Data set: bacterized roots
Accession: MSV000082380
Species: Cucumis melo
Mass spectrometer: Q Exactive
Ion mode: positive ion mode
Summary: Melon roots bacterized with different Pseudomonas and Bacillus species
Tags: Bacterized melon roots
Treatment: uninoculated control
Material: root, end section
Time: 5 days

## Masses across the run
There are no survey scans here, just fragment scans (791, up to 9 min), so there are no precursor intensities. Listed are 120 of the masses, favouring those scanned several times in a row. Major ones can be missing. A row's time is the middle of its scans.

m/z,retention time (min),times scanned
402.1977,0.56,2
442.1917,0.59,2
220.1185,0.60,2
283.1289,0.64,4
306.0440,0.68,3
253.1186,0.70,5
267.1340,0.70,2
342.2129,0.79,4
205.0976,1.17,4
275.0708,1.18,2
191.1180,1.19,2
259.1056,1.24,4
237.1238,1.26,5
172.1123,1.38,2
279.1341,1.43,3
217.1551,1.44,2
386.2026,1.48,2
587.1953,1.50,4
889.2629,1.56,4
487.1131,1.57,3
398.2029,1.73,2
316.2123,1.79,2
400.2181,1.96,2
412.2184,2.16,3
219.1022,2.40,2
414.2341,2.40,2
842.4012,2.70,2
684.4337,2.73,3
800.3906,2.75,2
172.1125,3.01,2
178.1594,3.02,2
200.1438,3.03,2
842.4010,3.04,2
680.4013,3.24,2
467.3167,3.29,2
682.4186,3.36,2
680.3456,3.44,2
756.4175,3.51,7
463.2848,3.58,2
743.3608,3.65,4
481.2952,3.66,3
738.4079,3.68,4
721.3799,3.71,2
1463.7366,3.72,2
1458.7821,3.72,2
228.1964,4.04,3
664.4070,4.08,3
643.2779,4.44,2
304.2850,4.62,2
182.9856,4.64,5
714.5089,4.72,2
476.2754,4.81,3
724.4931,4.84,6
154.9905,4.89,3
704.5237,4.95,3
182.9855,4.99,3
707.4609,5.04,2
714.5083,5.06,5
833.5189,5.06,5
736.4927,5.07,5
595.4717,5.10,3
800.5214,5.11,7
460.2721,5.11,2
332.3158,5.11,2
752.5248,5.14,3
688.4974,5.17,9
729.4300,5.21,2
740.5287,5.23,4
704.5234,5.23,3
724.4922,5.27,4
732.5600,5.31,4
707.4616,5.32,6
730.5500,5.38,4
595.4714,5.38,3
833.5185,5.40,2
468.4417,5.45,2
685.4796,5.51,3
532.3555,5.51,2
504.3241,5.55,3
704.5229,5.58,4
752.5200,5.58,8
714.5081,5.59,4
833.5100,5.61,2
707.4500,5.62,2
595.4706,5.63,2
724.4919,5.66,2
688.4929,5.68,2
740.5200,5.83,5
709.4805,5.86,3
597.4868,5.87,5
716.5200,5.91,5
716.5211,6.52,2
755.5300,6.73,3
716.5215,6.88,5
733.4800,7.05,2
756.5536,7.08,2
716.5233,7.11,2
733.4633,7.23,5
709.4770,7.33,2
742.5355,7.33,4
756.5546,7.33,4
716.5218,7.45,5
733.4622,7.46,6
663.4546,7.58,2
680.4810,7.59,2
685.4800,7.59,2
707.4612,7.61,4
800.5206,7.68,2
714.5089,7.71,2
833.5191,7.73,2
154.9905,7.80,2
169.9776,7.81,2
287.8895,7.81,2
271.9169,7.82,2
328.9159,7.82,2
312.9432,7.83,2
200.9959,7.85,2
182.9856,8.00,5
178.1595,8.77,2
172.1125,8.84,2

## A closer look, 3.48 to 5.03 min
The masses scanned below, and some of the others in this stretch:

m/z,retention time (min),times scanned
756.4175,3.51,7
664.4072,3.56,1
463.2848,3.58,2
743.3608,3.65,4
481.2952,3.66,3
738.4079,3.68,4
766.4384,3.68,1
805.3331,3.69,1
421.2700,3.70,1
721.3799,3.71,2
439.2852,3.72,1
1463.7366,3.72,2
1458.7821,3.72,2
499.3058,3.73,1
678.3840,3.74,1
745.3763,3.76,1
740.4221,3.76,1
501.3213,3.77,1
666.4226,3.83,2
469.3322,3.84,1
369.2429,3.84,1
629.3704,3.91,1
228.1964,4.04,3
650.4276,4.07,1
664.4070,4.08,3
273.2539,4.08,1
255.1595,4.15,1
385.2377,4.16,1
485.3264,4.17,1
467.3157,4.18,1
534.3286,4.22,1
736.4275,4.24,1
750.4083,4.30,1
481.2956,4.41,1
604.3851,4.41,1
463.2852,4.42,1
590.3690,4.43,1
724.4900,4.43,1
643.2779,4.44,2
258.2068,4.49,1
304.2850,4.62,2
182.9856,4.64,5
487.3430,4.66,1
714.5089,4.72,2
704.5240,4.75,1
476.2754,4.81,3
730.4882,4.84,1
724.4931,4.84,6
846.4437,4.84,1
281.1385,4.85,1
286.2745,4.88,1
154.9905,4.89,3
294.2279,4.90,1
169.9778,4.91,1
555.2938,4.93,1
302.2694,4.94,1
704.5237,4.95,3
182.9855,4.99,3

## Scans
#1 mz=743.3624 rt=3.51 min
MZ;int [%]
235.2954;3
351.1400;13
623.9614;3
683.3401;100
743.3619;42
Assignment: Likely Cucurbitacin B 2-O-beta-D-glucoside, CC(=O)OC(C)(C)C=CC(=O)C(C)(O)C1C(O)CC2(C)C3CC=C4C(CC(OC5OC(CO)C(O)C(O)C5O)C(=O)C4(C)C)C3(C)C(=O)CC12C or a close isomer (C38H56O13, [M+Na]+). Confidence 0.79.
Annotated peaks: 743.3619 = C38H56NaO13+ precursor; 683.3401 = C36H52NaO11+ (loss of C2H4O2)
Ranked candidates for C38H56O13 [M+Na]+: 0.24 Cucurbitacin B 2-O-beta-D-glucoside, CC(=O)OC(C)(C)C=CC(=O)C(C)(O)C1C(O)CC2(C)C3CC=C4C(CC(OC5OC(CO)C(O)C(O)C5O)C(=O)C4(C)C)C3(C)C(=O)CC12C; 0.05 CC(=O)OC(C)(C)C=CC(=O)C(C)(O)C1C(OC2OC(CO)C(O)C(O)C2O)CC2(C)C3CC=C4C(CC(O)C(=O)C4(C)C)C3(C)C(=O)CC12C; 0.71 other

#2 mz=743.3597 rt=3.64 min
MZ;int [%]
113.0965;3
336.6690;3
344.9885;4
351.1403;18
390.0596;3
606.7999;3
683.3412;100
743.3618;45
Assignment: Tentatively Cucurbitacin B 2-O-beta-D-glucoside, CC(=O)OC(C)(C)C=CC(=O)C(C)(O)C1C(O)CC2(C)C3CC=C4C(CC(OC5OC(CO)C(O)C(O)C5O)C(=O)C4(C)C)C3(C)C(=O)CC12C or a related isomer (C38H56O13, [M+Na]+). Confidence 0.65. Likely class: Steroids and steroid derivatives.
Annotated peaks: 743.3618 = C38H56NaO13+ precursor; 683.3412 = C36H52NaO11+ (loss of C2H4O2)
Ranked candidates for C38H56O13 [M+Na]+: 0.12 Cucurbitacin B 2-O-beta-D-glucoside, CC(=O)OC(C)(C)C=CC(=O)C(C)(O)C1C(O)CC2(C)C3CC=C4C(CC(OC5OC(CO)C(O)C(O)C5O)C(=O)C4(C)C)C3(C)C(=O)CC12C; 0.88 other

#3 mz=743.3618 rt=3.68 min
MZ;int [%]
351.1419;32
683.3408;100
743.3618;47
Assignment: Likely Cucurbitacin B 2-O-beta-D-glucoside, CC(=O)OC(C)(C)C=CC(=O)C(C)(O)C1C(O)CC2(C)C3CC=C4C(CC(OC5OC(CO)C(O)C(O)C5O)C(=O)C4(C)C)C3(C)C(=O)CC12C or a close isomer (C38H56O13, [M+Na]+). Confidence 0.87. Likely class: Steroids and steroid derivatives.
Annotated peaks: 743.3618 = C38H56NaO13+ precursor; 683.3408 = C36H52NaO11+ (loss of C2H4O2); 351.1419 = C16H24NaO7+
Ranked candidates for C38H56O13 [M+Na]+: 0.49 Cucurbitacin B 2-O-beta-D-glucoside, CC(=O)OC(C)(C)C=CC(=O)C(C)(O)C1C(O)CC2(C)C3CC=C4C(CC(OC5OC(CO)C(O)C(O)C5O)C(=O)C4(C)C)C3(C)C(=O)CC12C; 0.05 CC(=O)OC(C)(C)C=CC(=O)C(C)(O)C1C(OC2OC(CO)C(O)C(O)C2O)CC2(C)C3CC=C4C(CC(O)C(=O)C4(C)C)C3(C)C(=O)CC12C; 0.05 CC(=O)OC(C)(C)C=CC(=O)C(C)(O)C1C(O)CC2(C)C3CC=C4C(CC5OC6OC(CO)C(O)C(O)C6OC5(O)C4(C)C)C3(C)C(=O)CC12C; 0.41 other

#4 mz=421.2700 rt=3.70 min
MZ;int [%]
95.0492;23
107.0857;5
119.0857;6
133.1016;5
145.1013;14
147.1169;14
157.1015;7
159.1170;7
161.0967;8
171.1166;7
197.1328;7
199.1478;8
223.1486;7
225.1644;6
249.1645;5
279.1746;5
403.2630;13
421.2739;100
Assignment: Low-mass fragments fit 171.1166 C13H15+, 159.1170 C12H15+, 157.1015 C12H13+, 147.1169 C11H15+, 145.1013 C11H13+, 133.1016 C10H13+, 119.0857 C9H11+, 107.0857 C8H11+, 95.0492 C6H7O+.

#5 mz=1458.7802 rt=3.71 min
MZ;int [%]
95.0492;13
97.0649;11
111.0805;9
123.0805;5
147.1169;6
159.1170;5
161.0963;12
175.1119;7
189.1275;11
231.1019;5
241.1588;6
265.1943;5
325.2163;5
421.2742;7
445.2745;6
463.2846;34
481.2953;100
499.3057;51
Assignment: Tentatively Cucurbitacin B 2-O-beta-D-glucoside, CC(=O)OC(C)(C)C=CC(=O)C(C)(O)C1C(O)CC2(C)C3CC=C4C(CC(OC5OC(CO)C(O)C(O)C5O)C(=O)C4(C)C)C3(C)C(=O)CC12C or a related isomer (C38H56O13, [2M+NH4]+). This ion alone may not settle the call. Confidence 0.69.
Annotated peaks: 499.3057 = C30H43O6+; 481.2953 = C30H41O5+; 463.2846 = C30H39O4+; 445.2745 = C30H37O3+; 421.2742 = C28H37O3+; 325.2163 = C22H29O2+; 241.1588 = C17H21O+; 231.1019 = C14H15O3+; 189.1275 = C13H17O+; 175.1119 = C12H15O+; 161.0963 = C11H13O+; 159.1170 = C12H15+; 147.1169 = C11H15+; 123.0805 = C8H11O+; 111.0805 = C7H11O+; 97.0649 = C6H9O+; 95.0492 = C6H7O+

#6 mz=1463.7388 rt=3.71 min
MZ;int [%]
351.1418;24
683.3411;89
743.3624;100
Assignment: This mass peaks at the same time as that of scan 1, and together they fit one molecule, C38H56O13, as [M+Na]+ there and [2M+Na]+ here. So this ion is probably C76H112NaO26+.

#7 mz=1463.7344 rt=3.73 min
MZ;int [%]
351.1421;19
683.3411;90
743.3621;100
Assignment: This mass peaks at the same time as that of scan 1, and the two masses fit one molecule, C38H56O13, as [M+Na]+ there and [2M+Na]+ here. That would make the ion C76H112NaO26+.

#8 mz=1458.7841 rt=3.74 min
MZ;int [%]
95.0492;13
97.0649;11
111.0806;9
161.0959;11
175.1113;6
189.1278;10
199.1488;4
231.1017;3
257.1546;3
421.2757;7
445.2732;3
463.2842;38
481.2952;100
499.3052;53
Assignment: Tentatively Cucurbitacin B 2-O-beta-D-glucoside, CC(=O)OC(C)(C)C=CC(=O)C(C)(O)C1C(O)CC2(C)C3CC=C4C(CC(OC5OC(CO)C(O)C(O)C5O)C(=O)C4(C)C)C3(C)C(=O)CC12C or a related isomer (C38H56O13, [2M+NH4]+). This ion alone may not settle the call. Confidence 0.68.
Annotated peaks: 499.3052 = C30H43O6+; 481.2952 = C30H41O5+; 463.2842 = C30H39O4+; 189.1278 = C13H17O+; 175.1113 = C12H15O+; 161.0959 = C11H13O+; 111.0806 = C7H11O+; 97.0649 = C6H9O+; 95.0492 = C6H7O+

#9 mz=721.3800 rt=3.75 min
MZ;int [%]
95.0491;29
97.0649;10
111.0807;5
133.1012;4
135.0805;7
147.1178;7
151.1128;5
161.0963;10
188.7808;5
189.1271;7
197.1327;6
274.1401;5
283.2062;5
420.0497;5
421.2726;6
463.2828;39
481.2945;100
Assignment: This mass peaks at the same time as that of scan 1, and the two masses fit one molecule, C38H56O13, as [M+Na]+ there and [M+H]+ here. Likely Cucurbitacin B 2-O-beta-D-glucoside, CC(=O)OC(C)(C)C=CC(=O)C(C)(O)C1C(O)CC2(C)C3CC=C4C(CC(OC5OC(CO)C(O)C(O)C5O)C(=O)C4(C)C)C3(C)C(=O)CC12C or a close isomer (C38H56O13, [M+H]+). Confidence 0.76.
Annotated peaks: 481.2945 = C30H41O5+; 421.2726 = C28H37O3+; 283.2062 = C20H27O+; 197.1327 = C15H17+; 189.1271 = C13H17O+; 161.0963 = C11H13O+; 151.1128 = C10H15O+; 147.1178 = C11H15+; 135.0805 = C9H11O+; 133.1012 = C10H13+; 111.0807 = C7H11O+; 97.0649 = C6H9O+; 95.0491 = C6H7O+
Ranked candidates for C38H56O13 [M+H]+: 0.15 Cucurbitacin B 2-O-beta-D-glucoside, CC(=O)OC(C)(C)C=CC(=O)C(C)(O)C1C(O)CC2(C)C3CC=C4C(CC(OC5OC(CO)C(O)C(O)C5O)C(=O)C4(C)C)C3(C)C(=O)CC12C; 0.85 other

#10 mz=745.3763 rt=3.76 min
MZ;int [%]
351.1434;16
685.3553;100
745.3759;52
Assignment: Likely Arvenin II, CC(=O)OC(C)(C)CCC(=O)C(C)(O)C1C(O)CC2(C)C3CC=C4C(CC(OC5OC(CO)C(O)C(O)C5O)C(=O)C4(C)C)C3(C)C(=O)CC12C or a close isomer (C38H58O13, [M+Na]+). This scan alone may not settle the call. Confidence 0.71.
Annotated peaks: 745.3759 = C38H58NaO13+ precursor; 685.3553 = C36H54NaO11+ (loss of C2H4O2); 351.1434 = C18H23O7+
Ranked candidates for C38H58O13 [M+Na]+: 0.37 Arvenin II, CC(=O)OC(C)(C)CCC(=O)C(C)(O)C1C(O)CC2(C)C3CC=C4C(CC(OC5OC(CO)C(O)C(O)C5O)C(=O)C4(C)C)C3(C)C(=O)CC12C; 0.63 other

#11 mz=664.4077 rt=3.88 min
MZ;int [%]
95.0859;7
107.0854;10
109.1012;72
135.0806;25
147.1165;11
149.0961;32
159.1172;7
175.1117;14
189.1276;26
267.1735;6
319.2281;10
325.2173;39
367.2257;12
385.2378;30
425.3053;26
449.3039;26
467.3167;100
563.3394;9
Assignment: C36H58NO10+; most likely C36H54O10 as [M+NH4]+. No structure assigned. Confidence 0.89. Likely class: Steroids and steroid derivatives.
Annotated peaks: 467.3167 = C30H43O4+; 425.3053 = C28H41O3+; 385.2378 = C24H33O4+; 325.2173 = C22H29O2+; 319.2281 = C20H31O3+; 189.1276 = C13H17O+; 175.1117 = C12H15O+; 159.1172 = C12H15+; 149.0961 = C10H13O+; 147.1165 = C11H15+; 135.0806 = C9H11O+; 109.1012 = C8H13+; 107.0854 = C8H11+; 95.0859 = C7H11+
Ranked candidates for C36H54O10 [M+NH4]+: 0.12 CC(C)=CC1CC(C)(O)C2C(CC3(C)C4CC=C5C(CC(OC6OC(CO)C(O)C(O)C6O)C(=O)C5(C)C)C4(C)C(=O)CC23C)O1 (in silico); 0.88 other

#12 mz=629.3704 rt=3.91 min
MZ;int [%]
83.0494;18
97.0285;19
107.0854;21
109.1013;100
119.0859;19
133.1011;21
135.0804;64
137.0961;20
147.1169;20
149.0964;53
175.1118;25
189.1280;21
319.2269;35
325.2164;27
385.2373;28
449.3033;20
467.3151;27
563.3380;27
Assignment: Ion formula probably C36H53O9+. Confidence 0.78.
Annotated peaks: 563.3380 = C35H47O6+; 467.3151 = C30H43O4+; 385.2373 = C24H33O4+; 325.2164 = C22H29O2+; 319.2269 = C20H31O3+; 189.1280 = C13H17O+; 175.1118 = C12H15O+; 149.0964 = C10H13O+; 147.1169 = C11H15+; 137.0961 = C9H13O+; 135.0804 = C9H11O+; 133.1011 = C10H13+; 119.0859 = C9H11+; 109.1013 = C8H13+; 107.0854 = C8H11+; 97.0285 = C5H5O2+; 83.0494 = C5H7O+

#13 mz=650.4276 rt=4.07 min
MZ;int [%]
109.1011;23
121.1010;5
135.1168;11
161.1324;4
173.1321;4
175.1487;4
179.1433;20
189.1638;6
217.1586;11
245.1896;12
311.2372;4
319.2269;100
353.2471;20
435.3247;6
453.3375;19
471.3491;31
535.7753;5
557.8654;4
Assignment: Ion formula probably C36H60NO9+. Confidence 0.81.
Annotated peaks: 471.3491 = C33H45NO+•; 453.3375 = C30H45O3+; 353.2471 = C24H33O2+; 319.2269 = C20H31O3+; 311.2372 = C22H31O+; 245.1896 = C17H25O+; 217.1586 = C15H21O+; 189.1638 = C14H21+; 179.1433 = C12H19O+; 175.1487 = C13H19+; 173.1321 = C13H17+; 161.1324 = C12H17+; 135.1168 = C10H15+; 121.1010 = C9H13+; 109.1011 = C8H13+

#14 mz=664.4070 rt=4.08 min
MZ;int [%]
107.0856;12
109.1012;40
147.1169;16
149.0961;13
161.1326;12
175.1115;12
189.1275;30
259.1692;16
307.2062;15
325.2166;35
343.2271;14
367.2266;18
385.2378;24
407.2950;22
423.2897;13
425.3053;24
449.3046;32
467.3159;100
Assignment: C36H58NO10+; most likely C36H54O10 as [M+NH4]+. No structure assigned. Confidence 0.89.
Annotated peaks: 467.3159 = C30H43O4+; 425.3053 = C28H41O3+; 423.2897 = C28H39O3+; 407.2950 = C28H39O2+; 385.2378 = C24H33O4+; 367.2266 = C24H31O3+; 343.2271 = C22H31O3+; 325.2166 = C22H29O2+; 307.2062 = C22H27O+; 259.1692 = C17H23O2+; 189.1275 = C13H17O+; 175.1115 = C12H15O+; 161.1326 = C12H17+; 149.0961 = C10H13O+; 147.1169 = C11H15+; 109.1012 = C8H13+; 107.0856 = C8H11+
Ranked candidates for C36H54O10 [M+NH4]+: 0.12 CC(C)=CC1CC(C)(O)C2C(CC3(C)C4CC=C5C(CC(OC6OC(CO)C(O)C(O)C6O)C(=O)C5(C)C)C4(C)C(=O)CC23C)O1 (in silico); 0.88 other

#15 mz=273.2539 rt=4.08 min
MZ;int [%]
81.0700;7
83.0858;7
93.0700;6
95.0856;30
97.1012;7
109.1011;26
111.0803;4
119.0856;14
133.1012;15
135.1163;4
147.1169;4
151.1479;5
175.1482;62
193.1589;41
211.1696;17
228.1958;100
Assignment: Tentative formulas, best first: C15H33N2O2+ 0.39. Mass differences fit C2H7N to 228.1958. Low-mass fragments fit 109.1011 C8H13+, 97.1012 C7H13+, 95.0856 C7H11+, 83.0858 C6H11+, 81.0700 C6H9+.

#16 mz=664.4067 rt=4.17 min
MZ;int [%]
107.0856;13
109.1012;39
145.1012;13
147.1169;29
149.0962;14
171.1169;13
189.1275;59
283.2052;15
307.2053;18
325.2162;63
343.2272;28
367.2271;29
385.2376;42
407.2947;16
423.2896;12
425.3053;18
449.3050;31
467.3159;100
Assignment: C36H58NO10+; most likely C36H54O10 as [M+NH4]+. No structure assigned. Confidence 0.89.
Annotated peaks: 467.3159 = C30H43O4+; 425.3053 = C28H41O3+; 423.2896 = C28H39O3+; 407.2947 = C28H39O2+; 385.2376 = C24H33O4+; 367.2271 = C24H31O3+; 343.2272 = C22H31O3+; 325.2162 = C22H29O2+; 307.2053 = C22H27O+; 283.2052 = C20H27O+; 189.1275 = C13H17O+; 171.1169 = C13H15+; 149.0962 = C10H13O+; 147.1169 = C11H15+; 145.1012 = C11H13+; 109.1012 = C8H13+; 107.0856 = C8H11+
Ranked candidates for C36H54O10 [M+NH4]+: 0.12 CC(C)=CC1CC(C)(O)C2C(CC3(C)C4CC=C5C(CC(OC6OC(CO)C(O)C(O)C6O)C(=O)C5(C)C)C4(C)C(=O)CC23C)O1 (in silico); 0.88 other

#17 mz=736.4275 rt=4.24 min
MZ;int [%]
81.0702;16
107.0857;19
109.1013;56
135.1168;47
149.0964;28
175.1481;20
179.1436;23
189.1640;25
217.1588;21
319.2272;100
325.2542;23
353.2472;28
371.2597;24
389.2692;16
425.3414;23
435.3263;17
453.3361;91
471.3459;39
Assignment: C39H62NO12+; most likely C39H58O12 as [M+NH4]+. No structure assigned. Confidence 0.87.
Annotated peaks: 471.3459 = C30H47O4+; 453.3361 = C30H45O3+; 435.3263 = C30H43O2+; 425.3414 = C29H45O2+; 389.2692 = C24H37O4+; 371.2597 = C24H35O3+; 353.2472 = C24H33O2+; 319.2272 = C20H31O3+; 217.1588 = C15H21O+; 189.1640 = C14H21+; 179.1436 = C12H19O+; 175.1481 = C13H19+; 149.0964 = C10H13O+; 135.1168 = C10H15+; 109.1013 = C8H13+; 107.0857 = C8H11+; 81.0702 = C6H9+

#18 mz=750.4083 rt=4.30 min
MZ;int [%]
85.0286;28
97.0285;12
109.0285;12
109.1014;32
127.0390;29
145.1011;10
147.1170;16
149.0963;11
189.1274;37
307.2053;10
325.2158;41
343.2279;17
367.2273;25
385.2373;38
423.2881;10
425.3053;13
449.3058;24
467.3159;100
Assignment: C39H60NO13+; most likely C39H56O13 as [M+NH4]+. No structure assigned. Confidence 0.81.
Annotated peaks: 467.3159 = C30H43O4+; 449.3058 = C30H41O3+; 425.3053 = C28H41O3+; 385.2373 = C24H33O4+; 367.2273 = C24H31O3+; 343.2279 = C22H31O3+; 325.2158 = C22H29O2+; 307.2053 = C22H27O+; 189.1274 = C13H17O+; 149.0963 = C10H13O+; 147.1170 = C11H15+; 145.1011 = C11H13+; 127.0390 = C6H7O3+; 109.1014 = C8H13+; 109.0285 = C6H5O2+; 97.0285 = C5H5O2+; 85.0286 = C4H5O2+
Ranked candidates for C39H56O13 [M+NH4]+: 0.17 CC(C)=CC1CC(C)(O)C2C(CC3(C)C4CC=C5C(CC(OC6OC(COC(=O)CC(=O)O)C(O)C(O)C6O)C(=O)C5(C)C)C4(C)C(=O)CC23C)O1 (in silico); 0.83 other

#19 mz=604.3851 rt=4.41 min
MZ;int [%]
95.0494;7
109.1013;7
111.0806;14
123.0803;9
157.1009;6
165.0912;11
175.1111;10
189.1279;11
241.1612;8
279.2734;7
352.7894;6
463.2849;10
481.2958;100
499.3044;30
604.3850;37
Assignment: The ion is C34H54NO8+.

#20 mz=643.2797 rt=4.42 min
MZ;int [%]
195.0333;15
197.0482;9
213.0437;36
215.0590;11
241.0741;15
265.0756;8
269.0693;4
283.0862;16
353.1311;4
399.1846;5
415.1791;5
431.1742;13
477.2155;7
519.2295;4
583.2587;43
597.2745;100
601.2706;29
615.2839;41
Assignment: Mass differences fit CO to 615.2839, CH2O2 to 597.2745, C2H4O2 to 583.2587.

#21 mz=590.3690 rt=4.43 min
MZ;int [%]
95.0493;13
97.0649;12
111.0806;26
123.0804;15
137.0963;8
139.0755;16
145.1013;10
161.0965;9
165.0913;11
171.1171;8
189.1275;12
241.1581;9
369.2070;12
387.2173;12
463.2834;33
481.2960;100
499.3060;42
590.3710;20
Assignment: [M+NH4]+ of C33H48O8; best candidate, uncertain: CCC(=O)OC(C)(C)C=CC(=O)C(C)(O)C1C(O)CC2(C)C3CC=C4C(CC(O)C(=O)C4(C)C)C3(C)C(=O)CC12C. Confidence 0.62.
Annotated peaks: 590.3710 = C33H52NO8+ precursor; 499.3060 = C30H43O6+ (loss of C3H9NO2); 481.2960 = C30H41O5+; 463.2834 = C30H39O4+; 387.2173 = C23H31O5+; 369.2070 = C23H29O4+; 241.1581 = C17H21O+; 189.1275 = C13H17O+; 171.1171 = C13H15+; 165.0913 = C10H13O2+; 161.0965 = C11H13O+; 145.1013 = C11H13+; 139.0755 = C8H11O2+; 137.0963 = C9H13O+; 123.0804 = C8H11O+; 111.0806 = C7H11O+; 97.0649 = C6H9O+; 95.0493 = C6H7O+
Ranked candidates for C33H48O8 [M+NH4]+: 0.62 CCC(=O)OC(C)(C)C=CC(=O)C(C)(O)C1C(O)CC2(C)C3CC=C4C(CC(O)C(=O)C4(C)C)C3(C)C(=O)CC12C; 0.38 other

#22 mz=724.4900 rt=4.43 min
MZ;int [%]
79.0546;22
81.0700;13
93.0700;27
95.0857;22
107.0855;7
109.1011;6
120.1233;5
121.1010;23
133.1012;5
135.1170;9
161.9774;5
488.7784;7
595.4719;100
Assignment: Ion formula probably C40H71NO8P+. Confidence 0.82.
Annotated peaks: 135.1170 = C10H15+; 133.1012 = C10H13+; 121.1010 = C9H13+; 109.1011 = C8H13+; 107.0855 = C8H11+; 95.0857 = C7H11+; 93.0700 = C7H9+; 81.0700 = C6H9+; 79.0546 = C6H7+

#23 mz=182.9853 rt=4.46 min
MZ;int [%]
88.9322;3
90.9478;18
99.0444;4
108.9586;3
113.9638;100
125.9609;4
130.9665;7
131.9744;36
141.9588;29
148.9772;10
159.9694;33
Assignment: Reads as inorganic or metal-containing ion. Confidence 0.80.

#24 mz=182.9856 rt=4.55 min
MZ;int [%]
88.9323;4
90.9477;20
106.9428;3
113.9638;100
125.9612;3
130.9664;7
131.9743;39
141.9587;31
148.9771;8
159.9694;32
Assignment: Reads as inorganic or metal-containing ion. Confidence 0.80.

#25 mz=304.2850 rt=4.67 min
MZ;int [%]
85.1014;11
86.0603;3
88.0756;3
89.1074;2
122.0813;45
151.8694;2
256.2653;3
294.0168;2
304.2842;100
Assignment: Tentatively N,N-bis(2-hydroxyethyl)tridecan-1-amine oxide, CCCCCCCCCCCCC[N+]([O-])(CCO)CCO or a related isomer (C17H37NO3, [M+H]+). Confidence 0.63.
Annotated peaks: 304.2842 = C17H38NO3+ precursor; 122.0813 = C4H12NO3+; 88.0756 = C4H10NO+; 86.0603 = C4H8NO+; 85.1014 = C6H13+

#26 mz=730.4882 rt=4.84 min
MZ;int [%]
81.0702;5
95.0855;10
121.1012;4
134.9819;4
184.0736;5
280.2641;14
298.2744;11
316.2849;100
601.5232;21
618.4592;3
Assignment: Low-mass fragments fit 95.0855 C7H11+, 81.0702 C6H9+.

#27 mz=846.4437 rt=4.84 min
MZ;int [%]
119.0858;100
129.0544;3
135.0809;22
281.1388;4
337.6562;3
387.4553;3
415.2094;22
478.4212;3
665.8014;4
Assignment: Low-mass fragments fit 135.0809 C9H11O+, 119.0858 C9H11+.

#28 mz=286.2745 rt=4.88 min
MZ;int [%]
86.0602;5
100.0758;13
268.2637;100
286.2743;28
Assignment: C17H36NO2+; most likely C17H35NO2 as [M+H]+. No structure assigned. Confidence 0.89.
Annotated peaks: 286.2743 = C17H36NO2+ precursor; 268.2637 = C17H34NO+ (loss of H2O); 100.0758 = C5H10NO+; 86.0602 = C4H8NO+

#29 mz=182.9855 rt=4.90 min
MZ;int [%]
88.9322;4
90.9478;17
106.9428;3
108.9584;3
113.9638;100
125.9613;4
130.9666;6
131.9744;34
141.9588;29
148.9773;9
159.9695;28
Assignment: Reads as inorganic or metal-containing ion. Confidence 0.80.

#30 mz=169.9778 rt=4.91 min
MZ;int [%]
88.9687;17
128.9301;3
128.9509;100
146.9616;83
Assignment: Reads as inorganic or metal-containing ion. Confidence 0.80.

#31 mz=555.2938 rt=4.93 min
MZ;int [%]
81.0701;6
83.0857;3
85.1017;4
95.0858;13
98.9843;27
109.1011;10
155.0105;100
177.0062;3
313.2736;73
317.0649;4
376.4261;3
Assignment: Likely the lipid LPI 16:0 (C25H49O12P, [M+H-H2O]+). Confidence 0.81.
Annotated peaks: 313.2736 = C19H37O3+; 155.0105 = C3H8O5P+; 109.1011 = C8H13+; 98.9843 = H4O4P+; 95.0858 = C7H11+; 81.0701 = C6H9+

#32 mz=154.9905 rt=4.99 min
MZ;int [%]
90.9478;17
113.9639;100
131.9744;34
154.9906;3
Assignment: Reads as inorganic or metal-containing ion. Confidence 0.80.

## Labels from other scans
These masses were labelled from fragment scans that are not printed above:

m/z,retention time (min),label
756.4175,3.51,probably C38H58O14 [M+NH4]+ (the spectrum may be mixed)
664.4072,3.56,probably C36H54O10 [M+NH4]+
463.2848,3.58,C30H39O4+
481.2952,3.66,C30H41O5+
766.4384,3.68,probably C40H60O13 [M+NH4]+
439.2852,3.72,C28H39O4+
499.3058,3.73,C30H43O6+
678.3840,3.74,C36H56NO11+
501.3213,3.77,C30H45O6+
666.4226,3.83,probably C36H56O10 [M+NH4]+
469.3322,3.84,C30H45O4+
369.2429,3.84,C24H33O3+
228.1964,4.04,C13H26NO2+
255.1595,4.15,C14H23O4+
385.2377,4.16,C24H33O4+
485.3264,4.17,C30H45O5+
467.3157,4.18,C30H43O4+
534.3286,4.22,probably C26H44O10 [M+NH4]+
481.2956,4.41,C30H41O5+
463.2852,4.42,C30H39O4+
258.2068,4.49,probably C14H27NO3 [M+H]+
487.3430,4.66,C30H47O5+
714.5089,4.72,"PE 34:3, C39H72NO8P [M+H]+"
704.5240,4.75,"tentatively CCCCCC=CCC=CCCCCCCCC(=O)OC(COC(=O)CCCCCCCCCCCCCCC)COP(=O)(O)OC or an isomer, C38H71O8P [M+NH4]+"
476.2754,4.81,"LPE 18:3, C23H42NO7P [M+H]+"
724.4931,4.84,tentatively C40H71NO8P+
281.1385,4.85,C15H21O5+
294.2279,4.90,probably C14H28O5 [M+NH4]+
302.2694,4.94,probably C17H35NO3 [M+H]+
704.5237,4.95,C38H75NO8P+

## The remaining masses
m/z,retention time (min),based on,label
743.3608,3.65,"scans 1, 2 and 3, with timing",probably [M+Na]+ of the molecule that gives 721.3799 (likely Cucurbitacin B 2-O-beta-D-glucoside or an isomer)
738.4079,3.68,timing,probably [M+NH4]+ of the molecule that gives 721.3799 (likely Cucurbitacin B 2-O-beta-D-glucoside or an isomer)
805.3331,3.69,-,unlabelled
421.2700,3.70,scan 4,unlabelled
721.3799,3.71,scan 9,"likely Cucurbitacin B 2-O-beta-D-glucoside or an isomer, C38H56O13 [M+H]+"
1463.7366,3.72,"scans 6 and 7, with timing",probably [2M+Na]+ of the molecule that gives 721.3799 (likely Cucurbitacin B 2-O-beta-D-glucoside or an isomer)
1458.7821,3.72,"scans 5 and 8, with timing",probably [2M+NH4]+ of the molecule that gives 721.3799 (likely Cucurbitacin B 2-O-beta-D-glucoside or an isomer)
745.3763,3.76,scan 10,"likely Arvenin II or an isomer, C38H58O13 [M+Na]+"
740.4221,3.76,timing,probably [M+NH4]+ of the molecule that gives 745.3763 (likely Arvenin II or an isomer)
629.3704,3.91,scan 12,tentatively C36H53O9+
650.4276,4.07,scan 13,tentatively C36H60NO9+
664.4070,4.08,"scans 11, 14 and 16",probably C36H54O10 [M+NH4]+
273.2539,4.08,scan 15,unlabelled
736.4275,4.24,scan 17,probably C39H58O12 [M+NH4]+
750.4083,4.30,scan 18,probably C39H56O13 [M+NH4]+
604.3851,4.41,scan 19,probably C34H54NO8+
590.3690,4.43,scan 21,"tentatively CCC(=O)OC(C)(C)C=CC(=O)C(C)(O)C1C(O)CC2(C)C3CC=C4C(CC(O)C(=O)C4(C)C)C3(C)C(=O)CC12C, C33H48O8 [M+NH4]+"
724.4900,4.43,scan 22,tentatively C40H71NO8P+
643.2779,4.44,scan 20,unlabelled
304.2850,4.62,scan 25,"tentatively N,N-bis(2-hydroxyethyl)tridecan-1-amine oxide or an isomer, C17H37NO3 [M+H]+, usually a lab contaminant"
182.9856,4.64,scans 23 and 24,probably an inorganic or metal-containing ion
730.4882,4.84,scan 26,unlabelled
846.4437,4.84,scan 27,unlabelled
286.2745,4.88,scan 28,probably C17H35NO2 [M+H]+
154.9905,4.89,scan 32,probably an inorganic or metal-containing ion
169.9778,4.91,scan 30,probably an inorganic or metal-containing ion
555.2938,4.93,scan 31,"likely LPI 16:0, C25H49O12P [M+H-H2O]+"
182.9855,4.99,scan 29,probably an inorganic or metal-containing ion

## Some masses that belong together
- At 3.71 min, 5 masses probably come from one molecule, likely Cucurbitacin B 2-O-beta-D-glucoside or an isomer (C38H56O13): 721.3799 [M+H]+, 743.3608 [M+Na]+, 738.4079 [M+NH4]+, 1463.7366 [2M+Na]+ and 1458.7821 [2M+NH4]+.
- At 3.76 min, 2 masses probably come from one molecule, likely Arvenin II or an isomer (C38H58O13): 745.3763 [M+Na]+ and 740.4221 [M+NH4]+.